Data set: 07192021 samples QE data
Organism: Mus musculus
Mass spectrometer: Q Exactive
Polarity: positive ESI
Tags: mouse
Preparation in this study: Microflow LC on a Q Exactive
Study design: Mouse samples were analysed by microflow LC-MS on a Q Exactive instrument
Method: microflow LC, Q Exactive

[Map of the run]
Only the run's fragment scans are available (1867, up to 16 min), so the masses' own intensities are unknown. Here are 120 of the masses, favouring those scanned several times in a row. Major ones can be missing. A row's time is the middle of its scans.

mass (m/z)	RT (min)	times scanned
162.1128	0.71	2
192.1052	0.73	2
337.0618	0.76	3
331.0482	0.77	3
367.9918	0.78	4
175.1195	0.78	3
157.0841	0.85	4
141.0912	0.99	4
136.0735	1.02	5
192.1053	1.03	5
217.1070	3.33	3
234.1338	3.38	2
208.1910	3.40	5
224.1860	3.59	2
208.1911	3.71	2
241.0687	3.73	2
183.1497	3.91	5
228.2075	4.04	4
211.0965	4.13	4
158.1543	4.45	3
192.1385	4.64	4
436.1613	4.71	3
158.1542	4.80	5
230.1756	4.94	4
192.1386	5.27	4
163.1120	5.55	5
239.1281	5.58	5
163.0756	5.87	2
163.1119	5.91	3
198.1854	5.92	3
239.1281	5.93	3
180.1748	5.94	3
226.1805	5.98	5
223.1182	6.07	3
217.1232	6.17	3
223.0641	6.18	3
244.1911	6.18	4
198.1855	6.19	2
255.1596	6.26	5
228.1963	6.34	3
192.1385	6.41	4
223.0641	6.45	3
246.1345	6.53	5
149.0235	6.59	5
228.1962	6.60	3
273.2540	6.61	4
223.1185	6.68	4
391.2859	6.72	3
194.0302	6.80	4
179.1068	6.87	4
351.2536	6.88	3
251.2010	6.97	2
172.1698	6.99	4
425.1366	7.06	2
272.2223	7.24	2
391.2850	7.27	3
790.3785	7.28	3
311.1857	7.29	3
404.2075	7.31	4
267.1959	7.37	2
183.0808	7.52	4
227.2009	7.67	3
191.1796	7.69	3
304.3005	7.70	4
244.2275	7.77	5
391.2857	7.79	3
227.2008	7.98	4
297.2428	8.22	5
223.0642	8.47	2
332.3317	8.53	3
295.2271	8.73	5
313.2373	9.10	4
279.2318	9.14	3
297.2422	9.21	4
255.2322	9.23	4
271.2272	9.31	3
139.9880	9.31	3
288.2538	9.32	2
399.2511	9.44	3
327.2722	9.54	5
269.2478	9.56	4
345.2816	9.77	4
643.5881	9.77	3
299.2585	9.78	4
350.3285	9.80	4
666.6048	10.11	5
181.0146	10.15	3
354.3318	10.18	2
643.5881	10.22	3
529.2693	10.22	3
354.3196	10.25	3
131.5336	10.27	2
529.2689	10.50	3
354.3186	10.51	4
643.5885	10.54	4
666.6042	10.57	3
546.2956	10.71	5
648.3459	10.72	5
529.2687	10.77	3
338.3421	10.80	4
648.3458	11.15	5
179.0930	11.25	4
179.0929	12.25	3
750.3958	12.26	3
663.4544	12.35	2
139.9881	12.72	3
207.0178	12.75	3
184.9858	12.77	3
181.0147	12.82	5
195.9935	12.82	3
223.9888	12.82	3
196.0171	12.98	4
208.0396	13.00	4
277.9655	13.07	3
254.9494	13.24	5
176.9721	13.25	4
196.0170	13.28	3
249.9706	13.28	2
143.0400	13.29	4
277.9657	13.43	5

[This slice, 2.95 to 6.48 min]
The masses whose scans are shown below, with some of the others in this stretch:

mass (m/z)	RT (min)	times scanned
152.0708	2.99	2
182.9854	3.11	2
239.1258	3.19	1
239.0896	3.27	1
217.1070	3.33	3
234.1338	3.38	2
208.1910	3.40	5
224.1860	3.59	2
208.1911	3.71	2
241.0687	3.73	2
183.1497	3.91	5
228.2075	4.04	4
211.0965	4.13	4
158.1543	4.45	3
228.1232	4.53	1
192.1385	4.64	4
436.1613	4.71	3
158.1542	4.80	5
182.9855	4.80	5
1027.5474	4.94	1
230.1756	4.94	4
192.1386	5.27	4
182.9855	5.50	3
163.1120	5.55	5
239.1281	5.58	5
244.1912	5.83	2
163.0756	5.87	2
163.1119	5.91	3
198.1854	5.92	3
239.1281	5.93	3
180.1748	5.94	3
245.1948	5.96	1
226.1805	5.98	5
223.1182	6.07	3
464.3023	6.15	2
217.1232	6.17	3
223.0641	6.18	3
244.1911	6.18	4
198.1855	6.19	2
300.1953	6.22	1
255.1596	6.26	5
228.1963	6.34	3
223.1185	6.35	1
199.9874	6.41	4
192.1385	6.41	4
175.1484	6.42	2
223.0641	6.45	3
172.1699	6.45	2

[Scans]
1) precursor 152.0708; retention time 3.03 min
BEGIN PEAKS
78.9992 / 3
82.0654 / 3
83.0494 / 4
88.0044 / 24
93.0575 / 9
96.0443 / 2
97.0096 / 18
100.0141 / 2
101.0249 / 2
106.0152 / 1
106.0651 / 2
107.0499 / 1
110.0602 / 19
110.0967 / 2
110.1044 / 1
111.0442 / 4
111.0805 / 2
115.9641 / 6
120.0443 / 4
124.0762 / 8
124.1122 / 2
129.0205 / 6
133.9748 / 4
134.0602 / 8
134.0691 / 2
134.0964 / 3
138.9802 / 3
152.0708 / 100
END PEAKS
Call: Ion C8H10NO2+, likely [M+H]+ of C8H9NO2; structure open.

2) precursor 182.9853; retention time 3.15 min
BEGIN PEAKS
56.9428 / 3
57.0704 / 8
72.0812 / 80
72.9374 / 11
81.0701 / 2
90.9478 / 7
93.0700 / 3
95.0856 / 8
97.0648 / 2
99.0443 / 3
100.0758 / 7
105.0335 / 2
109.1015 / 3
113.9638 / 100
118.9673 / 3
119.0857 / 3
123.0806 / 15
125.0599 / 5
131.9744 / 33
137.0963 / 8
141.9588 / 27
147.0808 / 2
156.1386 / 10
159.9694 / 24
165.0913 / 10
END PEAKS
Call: Probably not a sample metabolite as such: iron adduct ion, FeC5H7N2O2+. Confidence 0.82.

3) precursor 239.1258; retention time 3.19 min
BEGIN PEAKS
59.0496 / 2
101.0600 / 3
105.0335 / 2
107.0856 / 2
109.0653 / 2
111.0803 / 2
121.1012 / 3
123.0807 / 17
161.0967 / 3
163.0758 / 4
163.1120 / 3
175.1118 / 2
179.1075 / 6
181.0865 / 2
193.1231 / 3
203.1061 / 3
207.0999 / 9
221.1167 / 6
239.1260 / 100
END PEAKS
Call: Tentative composition C11H20NaO4+. The call may need more than this one scan. Confidence 0.72.
Assigned peaks: 59.0496 = C3H7O+ | 101.0600 = C5H9O2+ | 105.0335 = C7H5O+ | 107.0856 = C8H11+ | 109.0653 = C7H9O+ | 111.0803 = C7H11O+ | 121.1012 = C9H13+ | 123.0807 = C8H11O+ | 161.0967 = C11H13O+ | 163.1120 = C11H15O+ | 179.1075 = C11H15O2+ | 207.0999 = C10H16NaO3+ | 239.1260 = C11H20NaO4+ precursor

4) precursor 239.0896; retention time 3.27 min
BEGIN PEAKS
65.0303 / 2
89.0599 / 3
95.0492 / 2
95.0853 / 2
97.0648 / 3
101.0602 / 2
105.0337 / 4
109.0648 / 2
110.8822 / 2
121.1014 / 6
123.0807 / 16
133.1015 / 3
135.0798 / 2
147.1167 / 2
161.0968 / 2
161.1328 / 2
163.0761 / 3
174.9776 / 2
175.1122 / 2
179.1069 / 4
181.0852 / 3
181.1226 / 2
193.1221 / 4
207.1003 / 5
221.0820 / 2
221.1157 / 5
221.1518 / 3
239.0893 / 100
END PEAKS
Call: Ion formula C10H16NaO5+; adduct and structure open. Another ion of the same compound would help confirm this.

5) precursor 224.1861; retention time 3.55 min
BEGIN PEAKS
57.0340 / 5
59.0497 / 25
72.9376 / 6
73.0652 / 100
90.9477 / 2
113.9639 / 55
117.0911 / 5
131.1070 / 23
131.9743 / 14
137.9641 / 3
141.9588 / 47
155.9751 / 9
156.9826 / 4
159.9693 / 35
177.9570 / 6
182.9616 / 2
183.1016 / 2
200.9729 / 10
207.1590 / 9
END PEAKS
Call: Ion C10H26NO4+, likely [M+NH4]+ of C10H22O4; structure open. Some main peaks are unassigned, so the spectrum may be mixed.

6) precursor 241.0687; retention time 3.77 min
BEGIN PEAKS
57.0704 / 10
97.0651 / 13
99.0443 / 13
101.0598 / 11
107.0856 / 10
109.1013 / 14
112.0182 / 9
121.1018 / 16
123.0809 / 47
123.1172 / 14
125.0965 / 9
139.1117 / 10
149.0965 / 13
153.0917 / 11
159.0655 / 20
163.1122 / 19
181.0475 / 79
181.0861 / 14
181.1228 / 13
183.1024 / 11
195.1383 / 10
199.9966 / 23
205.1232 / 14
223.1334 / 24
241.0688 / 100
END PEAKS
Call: Ion C9H14NaO6+, likely [M+Na]+ of C9H14O6; structure open. Confidence 0.86.
Assigned peaks: 57.0704 = C4H9+ | 97.0651 = C6H9O+ | 99.0443 = C5H7O2+ | 101.0598 = C5H9O2+ | 123.0809 = C8H11O+ | 159.0655 = C7H11O4+ | 181.0475 = C7H10NaO4+ | 241.0688 = C9H14NaO6+ precursor
Possible structures for C9H14O6 [M+Na]+ (probability): triacetin, CC(=O)OCC(COC(C)=O)OC(C)=O 34% | 3-acetyloxy-2-(acetyloxymethyl)-2-methylpropanoic acid, CC(=O)OCC(C)(COC(C)=O)C(=O)O 3% | none of these 63%

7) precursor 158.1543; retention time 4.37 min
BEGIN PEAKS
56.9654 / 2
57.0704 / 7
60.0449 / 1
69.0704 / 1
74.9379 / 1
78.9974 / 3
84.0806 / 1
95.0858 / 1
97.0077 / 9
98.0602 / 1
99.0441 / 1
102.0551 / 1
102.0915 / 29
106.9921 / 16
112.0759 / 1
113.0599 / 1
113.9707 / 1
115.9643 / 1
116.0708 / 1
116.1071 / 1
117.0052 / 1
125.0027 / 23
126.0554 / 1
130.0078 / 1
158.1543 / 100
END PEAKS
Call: Ion C9H20NO+, likely [M+H]+ of C9H19NO; structure open.

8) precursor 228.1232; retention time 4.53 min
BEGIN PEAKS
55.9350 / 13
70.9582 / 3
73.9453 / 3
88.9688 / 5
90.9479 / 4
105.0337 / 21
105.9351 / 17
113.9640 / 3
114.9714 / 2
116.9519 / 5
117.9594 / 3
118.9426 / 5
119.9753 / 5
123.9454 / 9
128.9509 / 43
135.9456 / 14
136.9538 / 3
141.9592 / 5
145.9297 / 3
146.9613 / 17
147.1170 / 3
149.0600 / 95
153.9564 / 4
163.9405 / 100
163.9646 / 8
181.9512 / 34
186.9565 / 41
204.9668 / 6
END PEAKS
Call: Ion formula C11H18NO4+; adduct and structure open. Some main peaks are unassigned, so the spectrum may be mixed.

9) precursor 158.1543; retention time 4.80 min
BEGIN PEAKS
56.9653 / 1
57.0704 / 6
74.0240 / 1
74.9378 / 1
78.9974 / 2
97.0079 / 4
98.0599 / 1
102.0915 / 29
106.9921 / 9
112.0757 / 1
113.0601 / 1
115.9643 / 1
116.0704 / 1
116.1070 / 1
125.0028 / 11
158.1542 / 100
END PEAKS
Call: Ion C9H20NO+, likely [M+H]+ of C9H19NO; structure open. Confidence 0.82.
Assigned peaks: 57.0704 = C4H9+ | 102.0915 = C5H12NO+ | 116.1070 = C6H14NO+ | 158.1542 = C9H20NO+ precursor

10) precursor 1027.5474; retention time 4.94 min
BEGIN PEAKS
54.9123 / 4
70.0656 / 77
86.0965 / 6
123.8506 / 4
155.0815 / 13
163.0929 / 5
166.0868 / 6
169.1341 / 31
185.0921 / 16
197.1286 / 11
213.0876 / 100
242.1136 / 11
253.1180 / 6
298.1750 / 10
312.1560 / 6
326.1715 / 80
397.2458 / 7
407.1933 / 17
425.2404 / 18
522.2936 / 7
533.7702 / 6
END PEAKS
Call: Low-mass fragments fit 169.1341 C9H17N2O+, 86.0965 C5H12N+, 70.0656 C4H8N+.

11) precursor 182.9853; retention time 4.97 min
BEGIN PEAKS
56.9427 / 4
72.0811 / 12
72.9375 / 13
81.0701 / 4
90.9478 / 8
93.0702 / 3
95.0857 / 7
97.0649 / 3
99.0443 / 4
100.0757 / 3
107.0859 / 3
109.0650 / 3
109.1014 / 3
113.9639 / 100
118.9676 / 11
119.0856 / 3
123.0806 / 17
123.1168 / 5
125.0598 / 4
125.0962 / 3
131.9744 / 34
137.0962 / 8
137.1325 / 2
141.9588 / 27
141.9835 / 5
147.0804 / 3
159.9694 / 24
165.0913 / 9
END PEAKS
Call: Probably not a sample metabolite as such: iron adduct ion, FeC5H7N2O2+. Confidence 0.93.

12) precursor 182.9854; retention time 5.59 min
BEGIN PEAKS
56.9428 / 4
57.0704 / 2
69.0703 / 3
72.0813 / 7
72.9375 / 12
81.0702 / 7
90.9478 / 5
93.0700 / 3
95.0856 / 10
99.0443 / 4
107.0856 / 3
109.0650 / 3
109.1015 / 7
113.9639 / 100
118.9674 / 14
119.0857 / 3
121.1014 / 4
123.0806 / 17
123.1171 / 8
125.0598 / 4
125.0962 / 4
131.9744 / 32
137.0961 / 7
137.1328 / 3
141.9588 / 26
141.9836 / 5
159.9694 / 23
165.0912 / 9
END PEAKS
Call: Probably not a sample metabolite as such: iron adduct ion, FeC5H7N2O2+. Confidence 0.93.

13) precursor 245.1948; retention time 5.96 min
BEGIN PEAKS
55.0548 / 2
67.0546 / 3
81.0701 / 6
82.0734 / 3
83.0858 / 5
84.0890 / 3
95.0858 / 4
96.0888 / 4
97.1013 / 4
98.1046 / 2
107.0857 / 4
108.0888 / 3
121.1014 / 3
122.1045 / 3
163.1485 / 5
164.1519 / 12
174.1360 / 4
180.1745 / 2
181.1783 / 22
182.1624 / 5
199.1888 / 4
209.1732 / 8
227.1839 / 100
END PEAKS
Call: Tentative composition C13H26NO3+. The selected precursor is its M+1 isotope peak.

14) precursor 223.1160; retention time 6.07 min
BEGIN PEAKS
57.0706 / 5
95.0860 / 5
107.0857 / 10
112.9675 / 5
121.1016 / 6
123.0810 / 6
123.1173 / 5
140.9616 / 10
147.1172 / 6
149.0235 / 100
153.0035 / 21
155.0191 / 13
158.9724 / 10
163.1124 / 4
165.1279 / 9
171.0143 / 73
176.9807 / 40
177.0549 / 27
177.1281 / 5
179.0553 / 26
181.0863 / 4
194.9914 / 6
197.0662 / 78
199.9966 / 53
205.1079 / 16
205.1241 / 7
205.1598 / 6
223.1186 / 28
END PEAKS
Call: Low-mass fragments fit 165.1279 C11H17O+, 147.1172 C11H15+, 123.0810 C8H11O+, 121.1016 C9H13+, 107.0857 C8H11+, 95.0860 C7H11+, 57.0706 C4H9+.

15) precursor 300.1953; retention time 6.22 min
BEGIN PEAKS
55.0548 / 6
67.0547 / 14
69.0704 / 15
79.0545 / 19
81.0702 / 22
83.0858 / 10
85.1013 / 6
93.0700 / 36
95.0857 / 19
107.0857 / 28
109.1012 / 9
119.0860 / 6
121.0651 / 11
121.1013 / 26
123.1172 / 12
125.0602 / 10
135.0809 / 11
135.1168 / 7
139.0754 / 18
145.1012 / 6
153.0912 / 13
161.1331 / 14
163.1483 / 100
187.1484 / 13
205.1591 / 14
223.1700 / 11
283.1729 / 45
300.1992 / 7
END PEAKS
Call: Tentative composition C19H26NO2+. Confidence 0.59.
Assigned peaks: 55.0548 = C4H7+ | 67.0547 = C5H7+ | 69.0704 = C5H9+ | 79.0545 = C6H7+ | 81.0702 = C6H9+ | 83.0858 = C6H11+ | 85.1013 = C6H13+ | 93.0700 = C7H9+ | 95.0857 = C7H11+ | 107.0857 = C8H11+ | 109.1012 = C8H13+ | 119.0860 = C9H11+ | 121.0651 = C8H9O+ | 121.1013 = C9H13+ | 123.1172 = C9H15+ | 125.0602 = C7H9O2+ | 135.0809 = C9H11O+ | 135.1168 = C10H15+ | 139.0754 = C8H11O2+ | 145.1012 = C11H13+ | 153.0912 = C9H13O2+ | 161.1331 = C12H17+ | 163.1483 = C12H19+ | 187.1484 = C14H19+ | 205.1591 = C14H21O+ | 223.1700 = C14H23O2+ | 300.1992 = C19H26NO2+ precursor

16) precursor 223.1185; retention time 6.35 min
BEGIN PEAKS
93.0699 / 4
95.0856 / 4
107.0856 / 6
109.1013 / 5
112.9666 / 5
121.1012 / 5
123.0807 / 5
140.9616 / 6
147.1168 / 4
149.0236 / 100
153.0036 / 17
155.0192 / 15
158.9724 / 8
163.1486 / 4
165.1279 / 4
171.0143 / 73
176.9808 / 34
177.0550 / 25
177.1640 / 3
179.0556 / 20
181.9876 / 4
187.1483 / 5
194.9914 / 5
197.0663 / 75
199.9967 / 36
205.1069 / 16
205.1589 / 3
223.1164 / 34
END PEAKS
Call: Tentative composition C9H19O6+. The call may need more than this one scan. Some main peaks are unassigned, so the spectrum may be mixed.

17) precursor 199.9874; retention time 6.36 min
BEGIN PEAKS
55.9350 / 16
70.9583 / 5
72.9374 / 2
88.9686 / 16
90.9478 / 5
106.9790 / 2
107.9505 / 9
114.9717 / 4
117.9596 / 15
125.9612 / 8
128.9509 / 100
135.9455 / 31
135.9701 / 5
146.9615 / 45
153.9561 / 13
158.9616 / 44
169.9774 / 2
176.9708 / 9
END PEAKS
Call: Likely inorganic or metal-containing ion. Confidence 0.80.

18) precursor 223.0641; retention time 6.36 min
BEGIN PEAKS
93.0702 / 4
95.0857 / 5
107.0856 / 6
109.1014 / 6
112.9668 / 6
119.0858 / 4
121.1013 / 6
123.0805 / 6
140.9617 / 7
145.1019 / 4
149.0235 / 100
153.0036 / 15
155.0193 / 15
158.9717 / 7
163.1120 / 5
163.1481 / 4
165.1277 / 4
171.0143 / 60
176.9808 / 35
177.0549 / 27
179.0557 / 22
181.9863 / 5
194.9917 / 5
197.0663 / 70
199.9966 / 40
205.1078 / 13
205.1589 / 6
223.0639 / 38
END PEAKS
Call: Likely inorganic or metal-containing ion. This scan alone may not settle the call. Confidence 0.78.

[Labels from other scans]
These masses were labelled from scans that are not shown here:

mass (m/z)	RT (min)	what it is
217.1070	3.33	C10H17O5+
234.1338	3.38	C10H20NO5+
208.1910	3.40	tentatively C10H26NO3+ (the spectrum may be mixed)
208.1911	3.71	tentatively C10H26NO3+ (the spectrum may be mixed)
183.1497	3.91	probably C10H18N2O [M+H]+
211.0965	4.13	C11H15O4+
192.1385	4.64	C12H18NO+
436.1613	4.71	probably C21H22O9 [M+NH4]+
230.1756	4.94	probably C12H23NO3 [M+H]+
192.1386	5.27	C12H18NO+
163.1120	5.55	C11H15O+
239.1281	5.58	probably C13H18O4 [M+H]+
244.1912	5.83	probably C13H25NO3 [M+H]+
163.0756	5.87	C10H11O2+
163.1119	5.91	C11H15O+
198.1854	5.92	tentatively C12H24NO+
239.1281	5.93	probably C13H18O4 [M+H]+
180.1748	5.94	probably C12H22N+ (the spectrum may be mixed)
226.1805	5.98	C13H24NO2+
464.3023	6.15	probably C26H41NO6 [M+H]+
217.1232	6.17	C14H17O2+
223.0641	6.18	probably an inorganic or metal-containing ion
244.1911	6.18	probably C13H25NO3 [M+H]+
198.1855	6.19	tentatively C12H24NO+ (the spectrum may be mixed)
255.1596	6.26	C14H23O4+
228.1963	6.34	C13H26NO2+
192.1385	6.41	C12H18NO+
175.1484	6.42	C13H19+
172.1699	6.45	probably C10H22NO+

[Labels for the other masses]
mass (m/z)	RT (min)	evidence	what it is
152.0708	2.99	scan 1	probably C8H9NO2 [M+H]+
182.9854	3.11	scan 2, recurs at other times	probably an iron adduct ion (perhaps background, or a peak's tail)
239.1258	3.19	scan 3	tentatively C11H20NaO4+
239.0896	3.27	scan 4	probably C10H16NaO5+
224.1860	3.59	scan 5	probably C10H22O4 [M+NH4]+ (the spectrum may be mixed)
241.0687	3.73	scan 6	probably C9H14O6 [M+Na]+
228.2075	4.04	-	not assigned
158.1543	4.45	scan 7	probably C9H19NO [M+H]+
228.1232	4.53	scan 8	probably C11H18NO4+ (the spectrum may be mixed)
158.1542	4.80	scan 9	probably C9H19NO [M+H]+
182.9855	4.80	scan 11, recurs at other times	probably an iron adduct ion (perhaps background, or a peak's tail)
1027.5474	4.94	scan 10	not assigned
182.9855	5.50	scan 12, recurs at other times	probably an iron adduct ion (perhaps background, or a peak's tail)
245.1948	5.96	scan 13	perhaps an isotope peak of C13H26NO3+
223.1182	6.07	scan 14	not assigned
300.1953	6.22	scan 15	tentatively C19H26NO2+
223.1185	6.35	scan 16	tentatively C9H19O6+ (the spectrum may be mixed)
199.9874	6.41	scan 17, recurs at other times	probably an inorganic or metal-containing ion (perhaps background, or a peak's tail)
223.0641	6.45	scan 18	probably an inorganic or metal-containing ion